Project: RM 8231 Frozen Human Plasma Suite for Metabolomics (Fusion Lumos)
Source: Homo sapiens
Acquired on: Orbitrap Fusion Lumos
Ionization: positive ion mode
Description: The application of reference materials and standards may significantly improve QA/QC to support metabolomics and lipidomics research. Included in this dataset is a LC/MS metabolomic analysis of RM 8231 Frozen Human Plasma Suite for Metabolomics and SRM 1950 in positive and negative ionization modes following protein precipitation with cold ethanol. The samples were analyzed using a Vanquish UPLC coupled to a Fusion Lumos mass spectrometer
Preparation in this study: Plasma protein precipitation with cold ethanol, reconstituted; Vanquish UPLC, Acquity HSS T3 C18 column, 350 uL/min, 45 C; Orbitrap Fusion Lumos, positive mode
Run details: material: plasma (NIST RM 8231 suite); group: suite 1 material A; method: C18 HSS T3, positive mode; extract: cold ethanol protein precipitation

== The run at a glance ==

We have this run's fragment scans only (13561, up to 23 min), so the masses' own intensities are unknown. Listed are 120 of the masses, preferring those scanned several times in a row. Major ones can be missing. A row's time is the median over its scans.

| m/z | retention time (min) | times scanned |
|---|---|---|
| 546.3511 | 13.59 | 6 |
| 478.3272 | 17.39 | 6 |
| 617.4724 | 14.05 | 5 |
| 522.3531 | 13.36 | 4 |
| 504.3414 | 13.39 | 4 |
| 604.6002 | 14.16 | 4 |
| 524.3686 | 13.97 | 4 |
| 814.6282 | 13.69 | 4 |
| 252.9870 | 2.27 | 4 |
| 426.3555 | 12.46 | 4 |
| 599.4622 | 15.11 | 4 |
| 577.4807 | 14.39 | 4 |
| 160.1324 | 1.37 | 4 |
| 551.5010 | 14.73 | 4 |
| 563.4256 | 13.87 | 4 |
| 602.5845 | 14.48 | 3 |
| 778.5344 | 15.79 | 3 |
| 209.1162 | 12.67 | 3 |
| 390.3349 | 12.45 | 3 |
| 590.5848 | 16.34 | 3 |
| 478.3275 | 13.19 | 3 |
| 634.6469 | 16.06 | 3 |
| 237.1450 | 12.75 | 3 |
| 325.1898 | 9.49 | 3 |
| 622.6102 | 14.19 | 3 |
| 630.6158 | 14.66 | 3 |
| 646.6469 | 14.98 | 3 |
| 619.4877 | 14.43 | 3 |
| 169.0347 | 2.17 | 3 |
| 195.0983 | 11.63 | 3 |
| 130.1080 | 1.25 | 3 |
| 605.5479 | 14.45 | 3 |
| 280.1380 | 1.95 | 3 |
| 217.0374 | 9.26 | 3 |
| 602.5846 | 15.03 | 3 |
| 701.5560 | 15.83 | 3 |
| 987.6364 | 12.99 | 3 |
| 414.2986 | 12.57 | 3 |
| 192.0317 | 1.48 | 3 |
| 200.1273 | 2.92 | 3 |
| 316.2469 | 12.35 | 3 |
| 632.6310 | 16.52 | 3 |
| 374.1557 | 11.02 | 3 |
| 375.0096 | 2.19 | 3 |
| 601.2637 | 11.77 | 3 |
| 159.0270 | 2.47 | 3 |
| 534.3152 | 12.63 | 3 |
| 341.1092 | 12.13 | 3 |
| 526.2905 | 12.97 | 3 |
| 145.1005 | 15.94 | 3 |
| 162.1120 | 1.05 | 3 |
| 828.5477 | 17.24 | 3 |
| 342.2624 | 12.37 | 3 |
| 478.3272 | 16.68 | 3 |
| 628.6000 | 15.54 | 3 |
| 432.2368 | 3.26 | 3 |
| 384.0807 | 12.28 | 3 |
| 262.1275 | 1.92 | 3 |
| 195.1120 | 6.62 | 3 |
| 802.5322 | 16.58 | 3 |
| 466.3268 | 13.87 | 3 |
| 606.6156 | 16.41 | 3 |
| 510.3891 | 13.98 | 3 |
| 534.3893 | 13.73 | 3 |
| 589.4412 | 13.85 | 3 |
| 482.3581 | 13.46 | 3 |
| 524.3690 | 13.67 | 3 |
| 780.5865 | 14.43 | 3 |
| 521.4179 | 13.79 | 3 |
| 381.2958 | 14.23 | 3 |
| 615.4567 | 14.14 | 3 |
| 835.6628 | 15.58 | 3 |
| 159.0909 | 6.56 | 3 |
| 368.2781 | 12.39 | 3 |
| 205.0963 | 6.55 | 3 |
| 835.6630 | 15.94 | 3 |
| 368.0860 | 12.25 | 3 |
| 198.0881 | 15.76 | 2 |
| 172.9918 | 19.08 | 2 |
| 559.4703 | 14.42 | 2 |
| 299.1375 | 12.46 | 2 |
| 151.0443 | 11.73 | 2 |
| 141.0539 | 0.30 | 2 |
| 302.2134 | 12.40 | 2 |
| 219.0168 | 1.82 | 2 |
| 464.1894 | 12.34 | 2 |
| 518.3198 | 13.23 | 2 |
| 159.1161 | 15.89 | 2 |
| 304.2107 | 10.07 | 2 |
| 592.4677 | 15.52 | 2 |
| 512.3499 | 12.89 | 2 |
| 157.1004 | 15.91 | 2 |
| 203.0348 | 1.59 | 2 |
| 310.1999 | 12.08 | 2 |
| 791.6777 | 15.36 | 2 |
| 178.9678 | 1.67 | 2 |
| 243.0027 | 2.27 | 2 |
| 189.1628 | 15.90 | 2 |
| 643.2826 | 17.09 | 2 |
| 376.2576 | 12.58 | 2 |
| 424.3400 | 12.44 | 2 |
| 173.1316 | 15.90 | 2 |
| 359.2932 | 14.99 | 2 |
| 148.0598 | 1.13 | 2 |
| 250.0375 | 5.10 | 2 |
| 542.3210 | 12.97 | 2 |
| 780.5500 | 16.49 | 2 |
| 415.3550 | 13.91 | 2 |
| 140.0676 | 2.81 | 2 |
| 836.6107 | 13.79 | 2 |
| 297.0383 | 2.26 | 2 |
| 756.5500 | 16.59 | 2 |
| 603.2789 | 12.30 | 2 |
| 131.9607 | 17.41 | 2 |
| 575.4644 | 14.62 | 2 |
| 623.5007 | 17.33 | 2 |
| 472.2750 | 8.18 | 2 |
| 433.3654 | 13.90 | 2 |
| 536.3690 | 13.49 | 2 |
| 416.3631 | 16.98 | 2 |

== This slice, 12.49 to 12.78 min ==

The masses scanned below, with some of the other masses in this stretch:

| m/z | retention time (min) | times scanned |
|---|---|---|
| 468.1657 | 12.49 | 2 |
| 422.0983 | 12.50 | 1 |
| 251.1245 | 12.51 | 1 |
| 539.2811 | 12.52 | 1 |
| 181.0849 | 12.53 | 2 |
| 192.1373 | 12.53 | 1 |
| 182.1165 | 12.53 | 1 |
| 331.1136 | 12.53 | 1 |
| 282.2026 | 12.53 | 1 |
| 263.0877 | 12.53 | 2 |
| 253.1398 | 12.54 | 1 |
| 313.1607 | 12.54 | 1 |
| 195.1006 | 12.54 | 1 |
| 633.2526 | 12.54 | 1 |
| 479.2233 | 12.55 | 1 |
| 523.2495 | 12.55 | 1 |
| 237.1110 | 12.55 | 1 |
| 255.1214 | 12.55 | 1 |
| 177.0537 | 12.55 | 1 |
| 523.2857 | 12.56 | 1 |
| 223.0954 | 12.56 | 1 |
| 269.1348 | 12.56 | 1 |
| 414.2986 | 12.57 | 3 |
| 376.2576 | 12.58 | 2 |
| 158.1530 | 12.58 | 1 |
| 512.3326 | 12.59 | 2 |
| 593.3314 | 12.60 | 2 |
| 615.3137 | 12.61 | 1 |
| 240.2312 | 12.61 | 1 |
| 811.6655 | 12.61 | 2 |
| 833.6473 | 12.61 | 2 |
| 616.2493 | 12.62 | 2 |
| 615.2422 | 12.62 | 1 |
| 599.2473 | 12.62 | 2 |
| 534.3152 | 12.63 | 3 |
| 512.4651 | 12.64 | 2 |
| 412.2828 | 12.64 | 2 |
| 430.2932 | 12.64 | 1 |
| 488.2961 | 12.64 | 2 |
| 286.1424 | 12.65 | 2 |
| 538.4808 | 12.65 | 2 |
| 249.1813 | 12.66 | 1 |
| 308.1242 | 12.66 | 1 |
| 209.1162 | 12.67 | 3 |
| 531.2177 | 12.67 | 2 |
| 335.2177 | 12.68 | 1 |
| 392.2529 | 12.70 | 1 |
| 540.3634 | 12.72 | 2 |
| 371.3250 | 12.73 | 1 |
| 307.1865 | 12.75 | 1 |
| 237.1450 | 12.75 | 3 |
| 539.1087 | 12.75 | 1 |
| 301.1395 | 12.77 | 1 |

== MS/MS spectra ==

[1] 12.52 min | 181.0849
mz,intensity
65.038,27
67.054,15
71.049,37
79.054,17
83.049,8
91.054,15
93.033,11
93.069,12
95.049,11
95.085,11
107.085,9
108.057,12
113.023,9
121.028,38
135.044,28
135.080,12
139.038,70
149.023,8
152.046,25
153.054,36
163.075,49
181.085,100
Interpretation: Composition C10H13O3+; not identified further.
Fragment ions:
- 65.038: C5H5+
- 67.054: C5H7+
- 71.049: C4H7O+
- 79.054: C6H7+
- 83.049: C5H7O+
- 91.054: C7H7+
- 93.033: C6H5O+
- 93.069: C7H9+
- 95.049: C6H7O+
- 95.085: C7H11+
- 107.085: C8H11+
- 108.057: C7H8O+•
- 113.023: C5H5O3+
- 121.028: C7H5O2+
- 135.044: C8H7O2+
- 135.080: C9H11O+
- 139.038: C7H7O3+
- 152.046: C8H8O3+•
- 153.054: C8H9O3+
- 163.075: C10H11O2+
- 181.085: C10H13O3+ (precursor)

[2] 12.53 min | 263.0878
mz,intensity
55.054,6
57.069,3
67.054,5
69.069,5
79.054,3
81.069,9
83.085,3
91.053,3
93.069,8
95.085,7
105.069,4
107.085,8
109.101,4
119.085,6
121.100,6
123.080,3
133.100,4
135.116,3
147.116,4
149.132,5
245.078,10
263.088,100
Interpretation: Ion C12H16NaO5+, likely [M+Na]+ of C12H16O5; structure open.
Fragment ions:
- 55.054: C4H7+
- 57.069: C4H9+
- 67.054: C5H7+
- 69.069: C5H9+
- 79.054: C6H7+
- 81.069: C6H9+
- 83.085: C6H11+
- 91.053: C7H7+
- 93.069: C7H9+
- 95.085: C7H11+
- 105.069: C8H9+
- 107.085: C8H11+
- 109.101: C8H13+
- 119.085: C9H11+
- 121.100: C9H13+
- 123.080: C8H11O+
- 133.100: C10H13+
- 135.116: C10H15+
- 263.088: C12H16NaO5+ (precursor)
Possible structures for C12H16O5 [M+Na]+ (probability):
- CMPF, CCCc1oc(CCC(=O)O)c(C(=O)O)c1C: 0.28
- 2-carboxyethyl-5-furanpentanoic acid, O=C(O)CCCCc1ccc(CCC(=O)O)o1: 0.08
- CCCC1CC2=C(C(O)O1)C(O)C1OC1C2=O: 0.05
- none of these: 0.59

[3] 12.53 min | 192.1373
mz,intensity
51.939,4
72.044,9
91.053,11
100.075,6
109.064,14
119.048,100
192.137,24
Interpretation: Composition C12H18NO+; not identified further. Likely class: Benzene and substituted derivatives.
Fragment ions:
- 72.044: C3H6NO+
- 91.053: C7H7+
- 100.075: C5H10NO+
- 109.064: C7H9O+
- 119.048: C8H7O+
- 192.137: C12H18NO+ (precursor)

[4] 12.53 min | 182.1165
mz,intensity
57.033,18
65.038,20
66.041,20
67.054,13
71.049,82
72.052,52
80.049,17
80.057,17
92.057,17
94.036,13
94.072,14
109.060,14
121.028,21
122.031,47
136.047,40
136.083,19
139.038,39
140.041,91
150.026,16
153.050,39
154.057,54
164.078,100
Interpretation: Ion C10H16NO2+, likely [M+H]+ of C10H15NO2; structure open. Much of the strong signal is not assigned to this ion.

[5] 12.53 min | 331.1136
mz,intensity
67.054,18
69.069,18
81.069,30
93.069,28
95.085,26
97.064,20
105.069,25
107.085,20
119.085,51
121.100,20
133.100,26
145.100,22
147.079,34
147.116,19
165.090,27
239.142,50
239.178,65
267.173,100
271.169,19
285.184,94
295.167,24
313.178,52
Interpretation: Best ion formula, uncertain: C16H20NaO6+.
Fragment ions:
- 67.054: C5H7+
- 69.069: C5H9+
- 81.069: C6H9+
- 93.069: C7H9+
- 95.085: C7H11+
- 97.064: C6H9O+
- 105.069: C8H9+
- 107.085: C8H11+
- 119.085: C9H11+
- 121.100: C9H13+
- 133.100: C10H13+
- 145.100: C11H13+
- 147.079: C10H11O+
- 147.116: C11H15+
- 165.090: C10H13O2+

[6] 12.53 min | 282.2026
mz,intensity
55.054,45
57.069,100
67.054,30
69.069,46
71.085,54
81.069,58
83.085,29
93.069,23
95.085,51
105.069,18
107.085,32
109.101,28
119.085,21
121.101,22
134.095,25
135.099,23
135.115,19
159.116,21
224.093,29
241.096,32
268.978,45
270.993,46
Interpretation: Small ions: 83.085 C6H11+, 81.069 C6H9+, 71.085 C5H11+, 69.069 C5H9+, 67.054 C5H7+, 57.069 C4H9+, 55.054 C4H7+. No formula scored well. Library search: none.

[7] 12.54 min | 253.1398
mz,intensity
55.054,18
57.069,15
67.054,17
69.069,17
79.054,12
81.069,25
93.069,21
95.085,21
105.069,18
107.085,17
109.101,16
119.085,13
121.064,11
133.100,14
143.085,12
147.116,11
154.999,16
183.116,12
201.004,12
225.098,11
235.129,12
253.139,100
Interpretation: Best ion formula, uncertain: C12H22NaO4+. This spectrum alone may not be enough to confirm it.
Fragment ions:
- 55.054: C4H7+
- 57.069: C4H9+
- 67.054: C5H7+
- 69.069: C5H9+
- 79.054: C6H7+
- 81.069: C6H9+
- 93.069: C7H9+
- 95.085: C7H11+
- 105.069: C8H9+
- 107.085: C8H11+
- 109.101: C8H13+
- 119.085: C9H11+
- 121.064: C8H9O+
- 133.100: C10H13+
- 143.085: C11H11+
- 147.116: C11H15+
- 235.129: C12H20NaO3+
- 253.139: C12H22NaO4+ (precursor)

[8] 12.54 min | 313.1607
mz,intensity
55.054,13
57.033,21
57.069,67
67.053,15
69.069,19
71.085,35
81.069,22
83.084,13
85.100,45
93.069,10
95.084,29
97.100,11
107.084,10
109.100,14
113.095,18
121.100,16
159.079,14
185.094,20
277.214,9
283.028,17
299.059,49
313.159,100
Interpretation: Best ion formula, uncertain: C14H26NaO6+. This spectrum alone may not be enough to confirm it.
Fragment ions:
- 55.054: C4H7+
- 57.033: C3H5O+
- 57.069: C4H9+
- 67.053: C5H7+
- 69.069: C5H9+
- 71.085: C5H11+
- 81.069: C6H9+
- 83.084: C6H11+
- 85.100: C6H13+
- 93.069: C7H9+
- 95.084: C7H11+
- 97.100: C7H13+
- 107.084: C8H11+
- 109.100: C8H13+
- 113.095: C7H13O+
- 121.100: C9H13+
- 159.079: C11H11O+
- 185.094: C13H13O+
- 313.159: C14H26NaO6+ (precursor)

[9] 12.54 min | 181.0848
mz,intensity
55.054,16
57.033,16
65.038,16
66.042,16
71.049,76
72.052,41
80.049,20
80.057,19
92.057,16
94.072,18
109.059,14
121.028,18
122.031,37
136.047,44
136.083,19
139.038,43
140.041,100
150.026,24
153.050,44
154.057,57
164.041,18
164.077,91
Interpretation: Best ion formula, uncertain: C10H13O3+. A better scan would help confirm this. Much of the strong signal is not assigned to this ion.

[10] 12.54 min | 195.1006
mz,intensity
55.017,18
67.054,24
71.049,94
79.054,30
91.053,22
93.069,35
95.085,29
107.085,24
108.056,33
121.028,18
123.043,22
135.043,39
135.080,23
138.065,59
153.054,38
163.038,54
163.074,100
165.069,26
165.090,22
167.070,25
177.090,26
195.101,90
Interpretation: Composition C11H15O3+; not identified further.
Fragment ions:
- 55.017: C3H3O+
- 67.054: C5H7+
- 71.049: C4H7O+
- 79.054: C6H7+
- 91.053: C7H7+
- 93.069: C7H9+
- 95.085: C7H11+
- 107.085: C8H11+
- 108.056: C7H8O+•
- 121.028: C7H5O2+
- 123.043: C7H7O2+
- 135.043: C8H7O2+
- 135.080: C9H11O+
- 153.054: C8H9O3+
- 163.074: C10H11O2+
- 165.090: C10H13O2+
- 177.090: C11H13O2+
- 195.101: C11H15O3+ (precursor)

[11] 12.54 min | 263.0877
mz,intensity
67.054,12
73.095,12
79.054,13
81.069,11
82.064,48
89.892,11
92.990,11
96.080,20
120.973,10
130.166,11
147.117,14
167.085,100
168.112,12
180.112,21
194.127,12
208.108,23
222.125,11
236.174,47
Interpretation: Composition C12H16NaO5+; not identified further. A better scan would help confirm this. Much of the strong signal is not assigned to this ion.

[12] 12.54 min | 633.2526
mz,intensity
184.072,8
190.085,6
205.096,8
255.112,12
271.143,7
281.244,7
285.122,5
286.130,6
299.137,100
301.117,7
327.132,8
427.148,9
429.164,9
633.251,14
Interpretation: Best ion formula, uncertain: C33H37N4O9+.
Fragment ions:
- 190.085: C11H12NO2+
- 205.096: C11H13N2O2+
- 255.112: C15H15N2O2+
- 271.143: C16H19N2O2+
- 285.122: C16H17N2O3+
- 299.137: C17H19N2O3+
- 301.117: C16H17N2O4+
- 327.132: C18H19N2O4+
- 427.148: C22H23N2O7+
- 429.164: C22H25N2O7+
- 633.251: C33H37N4O9+ (precursor)

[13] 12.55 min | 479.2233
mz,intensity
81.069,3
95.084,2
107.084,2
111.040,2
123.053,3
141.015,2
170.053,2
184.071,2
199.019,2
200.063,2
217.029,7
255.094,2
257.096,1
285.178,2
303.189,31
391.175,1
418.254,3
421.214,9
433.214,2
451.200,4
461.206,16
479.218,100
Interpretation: Small ions: 95.084 C7H11+, 81.069 C6H9+. No formula scored well. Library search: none.

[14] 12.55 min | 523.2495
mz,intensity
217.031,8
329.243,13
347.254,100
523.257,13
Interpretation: Formula candidates: C25H40NaO10+, score 0.59. If right, neutral C25H40O10, [M+Na]+. Under C25H40NaO10+: fragment formulas: 347.254 C20H36NaO3+, 329.243 C20H34NaO2+, 217.031 C6H10NaO7+. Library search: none.

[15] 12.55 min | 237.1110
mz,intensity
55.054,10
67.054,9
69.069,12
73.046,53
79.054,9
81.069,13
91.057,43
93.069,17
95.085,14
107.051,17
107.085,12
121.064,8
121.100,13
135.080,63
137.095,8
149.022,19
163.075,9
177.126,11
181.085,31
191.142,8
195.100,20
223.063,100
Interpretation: Best ion formula, uncertain: C13H17O4+. This spectrum alone may not be enough to confirm it.
Fragment ions:
- 55.054: C4H7+
- 67.054: C5H7+
- 69.069: C5H9+
- 79.054: C6H7+
- 81.069: C6H9+
- 93.069: C7H9+
- 95.085: C7H11+
- 107.085: C8H11+
- 121.064: C8H9O+
- 121.100: C9H13+
- 135.080: C9H11O+
- 137.095: C9H13O+
- 149.022: C8H5O3+
- 163.075: C10H11O2+
- 181.085: C10H13O3+
- 195.100: C11H15O3+

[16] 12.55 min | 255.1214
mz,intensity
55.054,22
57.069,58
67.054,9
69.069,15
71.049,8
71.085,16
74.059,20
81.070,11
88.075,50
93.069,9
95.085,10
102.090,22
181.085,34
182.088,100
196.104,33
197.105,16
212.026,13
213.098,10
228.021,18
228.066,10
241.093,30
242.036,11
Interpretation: Composition C13H19O5+; not identified further. A better scan would help confirm this. Much of the strong signal is not assigned to this ion.

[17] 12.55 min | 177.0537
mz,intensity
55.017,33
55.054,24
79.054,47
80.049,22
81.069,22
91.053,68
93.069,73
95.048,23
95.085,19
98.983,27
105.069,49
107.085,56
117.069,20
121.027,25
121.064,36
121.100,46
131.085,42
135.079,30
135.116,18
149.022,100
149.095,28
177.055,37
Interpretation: Composition C10H9O3+; not identified further.
Fragment ions:
- 55.017: C3H3O+
- 79.054: C6H7+
- 91.053: C7H7+
- 93.069: C7H9+
- 95.048: C6H7O+
- 105.069: C8H9+
- 121.027: C7H5O2+
- 121.064: C8H9O+
- 149.022: C8H5O3+
- 177.055: C10H9O3+ (precursor)

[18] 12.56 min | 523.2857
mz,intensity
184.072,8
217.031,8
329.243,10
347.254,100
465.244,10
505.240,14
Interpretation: Ion C26H44NaO9+, likely [M+Na]+ of C26H44O9; structure open.
Fragment ions:
- 217.031: C6H10NaO7+
- 329.243: C20H34NaO2+
- 347.254: C20H36NaO3+

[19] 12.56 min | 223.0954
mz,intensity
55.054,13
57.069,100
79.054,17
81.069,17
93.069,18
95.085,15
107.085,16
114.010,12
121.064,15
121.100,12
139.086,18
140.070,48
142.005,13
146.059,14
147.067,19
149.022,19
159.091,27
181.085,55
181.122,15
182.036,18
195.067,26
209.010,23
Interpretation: Composition C12H15O4+; not identified further.
Fragment ions:
- 55.054: C4H7+
- 57.069: C4H9+
- 79.054: C6H7+
- 81.069: C6H9+
- 93.069: C7H9+
- 95.085: C7H11+
- 107.085: C8H11+
- 121.064: C8H9O+
- 121.100: C9H13+
- 149.022: C8H5O3+
- 181.085: C10H13O3+

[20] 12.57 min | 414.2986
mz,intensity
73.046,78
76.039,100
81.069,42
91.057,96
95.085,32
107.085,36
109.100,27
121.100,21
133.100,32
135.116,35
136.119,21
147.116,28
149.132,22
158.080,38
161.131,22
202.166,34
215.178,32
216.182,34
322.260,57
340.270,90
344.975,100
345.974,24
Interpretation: Likely Glycoursodeoxycholic acid, CC(CCC(=O)NCC(=O)O)C1CCC2C3C(O)CC4CC(O)CCC4(C)C3CCC12C or a close isomer (C26H43NO5, [M+H-2H2O]+).

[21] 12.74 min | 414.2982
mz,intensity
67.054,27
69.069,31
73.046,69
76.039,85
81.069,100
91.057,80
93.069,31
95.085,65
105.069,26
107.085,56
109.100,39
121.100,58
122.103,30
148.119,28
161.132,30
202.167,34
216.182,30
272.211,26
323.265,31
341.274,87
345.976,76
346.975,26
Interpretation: [M+H-2H2O]+ of C26H43NO5; a weak lead is Glycoursodeoxycholic acid, CC(CCC(=O)NCC(=O)O)C1CCC2C3C(O)CC4CC(O)CCC4(C)C3CCC12C or something close to it.

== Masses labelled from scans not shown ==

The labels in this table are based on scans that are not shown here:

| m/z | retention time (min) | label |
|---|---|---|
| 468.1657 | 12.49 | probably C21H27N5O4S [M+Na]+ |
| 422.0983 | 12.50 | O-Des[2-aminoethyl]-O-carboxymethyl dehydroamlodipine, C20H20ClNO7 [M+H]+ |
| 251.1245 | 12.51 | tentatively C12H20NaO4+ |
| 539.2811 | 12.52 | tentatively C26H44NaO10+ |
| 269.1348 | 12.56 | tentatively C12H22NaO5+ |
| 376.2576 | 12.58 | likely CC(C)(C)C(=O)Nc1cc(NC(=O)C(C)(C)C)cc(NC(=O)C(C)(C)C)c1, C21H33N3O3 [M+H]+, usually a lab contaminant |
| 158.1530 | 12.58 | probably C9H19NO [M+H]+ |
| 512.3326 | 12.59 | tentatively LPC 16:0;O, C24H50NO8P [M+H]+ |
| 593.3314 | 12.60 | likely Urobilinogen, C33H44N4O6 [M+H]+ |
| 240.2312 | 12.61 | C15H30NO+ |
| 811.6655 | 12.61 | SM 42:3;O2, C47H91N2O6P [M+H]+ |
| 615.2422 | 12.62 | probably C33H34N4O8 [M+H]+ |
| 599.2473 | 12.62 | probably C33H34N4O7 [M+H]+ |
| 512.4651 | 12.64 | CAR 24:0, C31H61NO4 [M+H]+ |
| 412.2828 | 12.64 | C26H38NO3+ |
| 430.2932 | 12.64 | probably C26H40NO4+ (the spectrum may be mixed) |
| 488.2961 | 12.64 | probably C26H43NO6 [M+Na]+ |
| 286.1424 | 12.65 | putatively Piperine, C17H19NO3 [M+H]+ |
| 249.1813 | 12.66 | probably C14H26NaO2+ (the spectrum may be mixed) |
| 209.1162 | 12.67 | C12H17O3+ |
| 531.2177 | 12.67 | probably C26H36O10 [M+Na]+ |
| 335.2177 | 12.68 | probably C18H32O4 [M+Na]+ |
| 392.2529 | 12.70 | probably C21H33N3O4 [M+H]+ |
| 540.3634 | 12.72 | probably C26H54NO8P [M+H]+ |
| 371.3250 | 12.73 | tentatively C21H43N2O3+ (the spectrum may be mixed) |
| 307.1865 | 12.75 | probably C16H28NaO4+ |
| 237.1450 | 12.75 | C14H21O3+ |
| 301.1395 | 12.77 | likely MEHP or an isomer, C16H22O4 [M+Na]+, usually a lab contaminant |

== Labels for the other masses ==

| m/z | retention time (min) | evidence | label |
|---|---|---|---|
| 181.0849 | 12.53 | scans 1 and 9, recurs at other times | C10H13O3+ (perhaps background, or a peak's tail) |
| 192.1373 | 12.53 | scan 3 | C12H18NO+ |
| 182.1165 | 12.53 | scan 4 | probably C10H15NO2 [M+H]+ (the spectrum may be mixed) |
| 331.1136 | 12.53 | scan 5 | tentatively C16H20NaO6+ |
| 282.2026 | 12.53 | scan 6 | unknown |
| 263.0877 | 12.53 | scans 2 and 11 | probably C12H16O5 [M+Na]+ |
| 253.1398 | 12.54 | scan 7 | tentatively C12H22NaO4+ |
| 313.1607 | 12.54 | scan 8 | tentatively C14H26NaO6+ |
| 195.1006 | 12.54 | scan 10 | C11H15O3+ |
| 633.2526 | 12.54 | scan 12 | tentatively C33H37N4O9+ |
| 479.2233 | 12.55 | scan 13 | unknown |
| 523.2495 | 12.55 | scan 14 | unknown |
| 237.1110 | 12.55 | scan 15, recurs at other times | tentatively C13H17O4+ (perhaps background, or a peak's tail) |
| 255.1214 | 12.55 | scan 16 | probably C13H19O5+ (the spectrum may be mixed) |
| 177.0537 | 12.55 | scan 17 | C10H9O3+ |
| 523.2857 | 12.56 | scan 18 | probably C26H44O9 [M+Na]+ |
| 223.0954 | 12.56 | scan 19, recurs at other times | C12H15O4+ (perhaps background, or a peak's tail) |
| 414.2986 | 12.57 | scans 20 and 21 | likely Glycoursodeoxycholic acid or an isomer, C26H43NO5 [M+H-2H2O]+ |
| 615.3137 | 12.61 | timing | probably [M+Na]+ of the molecule that gives 593.3314 (likely Urobilinogen) |
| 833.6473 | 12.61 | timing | probably [M+Na]+ of the molecule that gives 811.6655 (SM 42:3;O2) |
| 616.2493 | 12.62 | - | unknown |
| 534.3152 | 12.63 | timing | probably [M+Na]+ of the molecule that gives 512.3326 (tentatively LPC 16:0;O) |
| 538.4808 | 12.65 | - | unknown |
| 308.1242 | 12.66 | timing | probably [M+Na]+ of the molecule that gives 286.1424 (putatively Piperine) |
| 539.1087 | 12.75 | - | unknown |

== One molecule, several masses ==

- At 12.59 min, 2 masses probably come from one molecule, tentatively LPC 16:0;O (C24H50NO8P): 512.3326 [M+H]+ and 534.3152 [M+Na]+.
- At 12.60 min, 2 masses probably come from one molecule, likely Urobilinogen (C33H44N4O6): 593.3314 [M+H]+ and 615.3137 [M+Na]+.
- At 12.61 min, 2 masses probably come from one molecule, SM 42:3;O2 (C47H91N2O6P): 811.6655 [M+H]+ and 833.6473 [M+Na]+.
- At 12.65 min, 2 masses probably come from one molecule, putatively Piperine (C17H19NO3): 286.1424 [M+H]+ and 308.1242 [M+Na]+.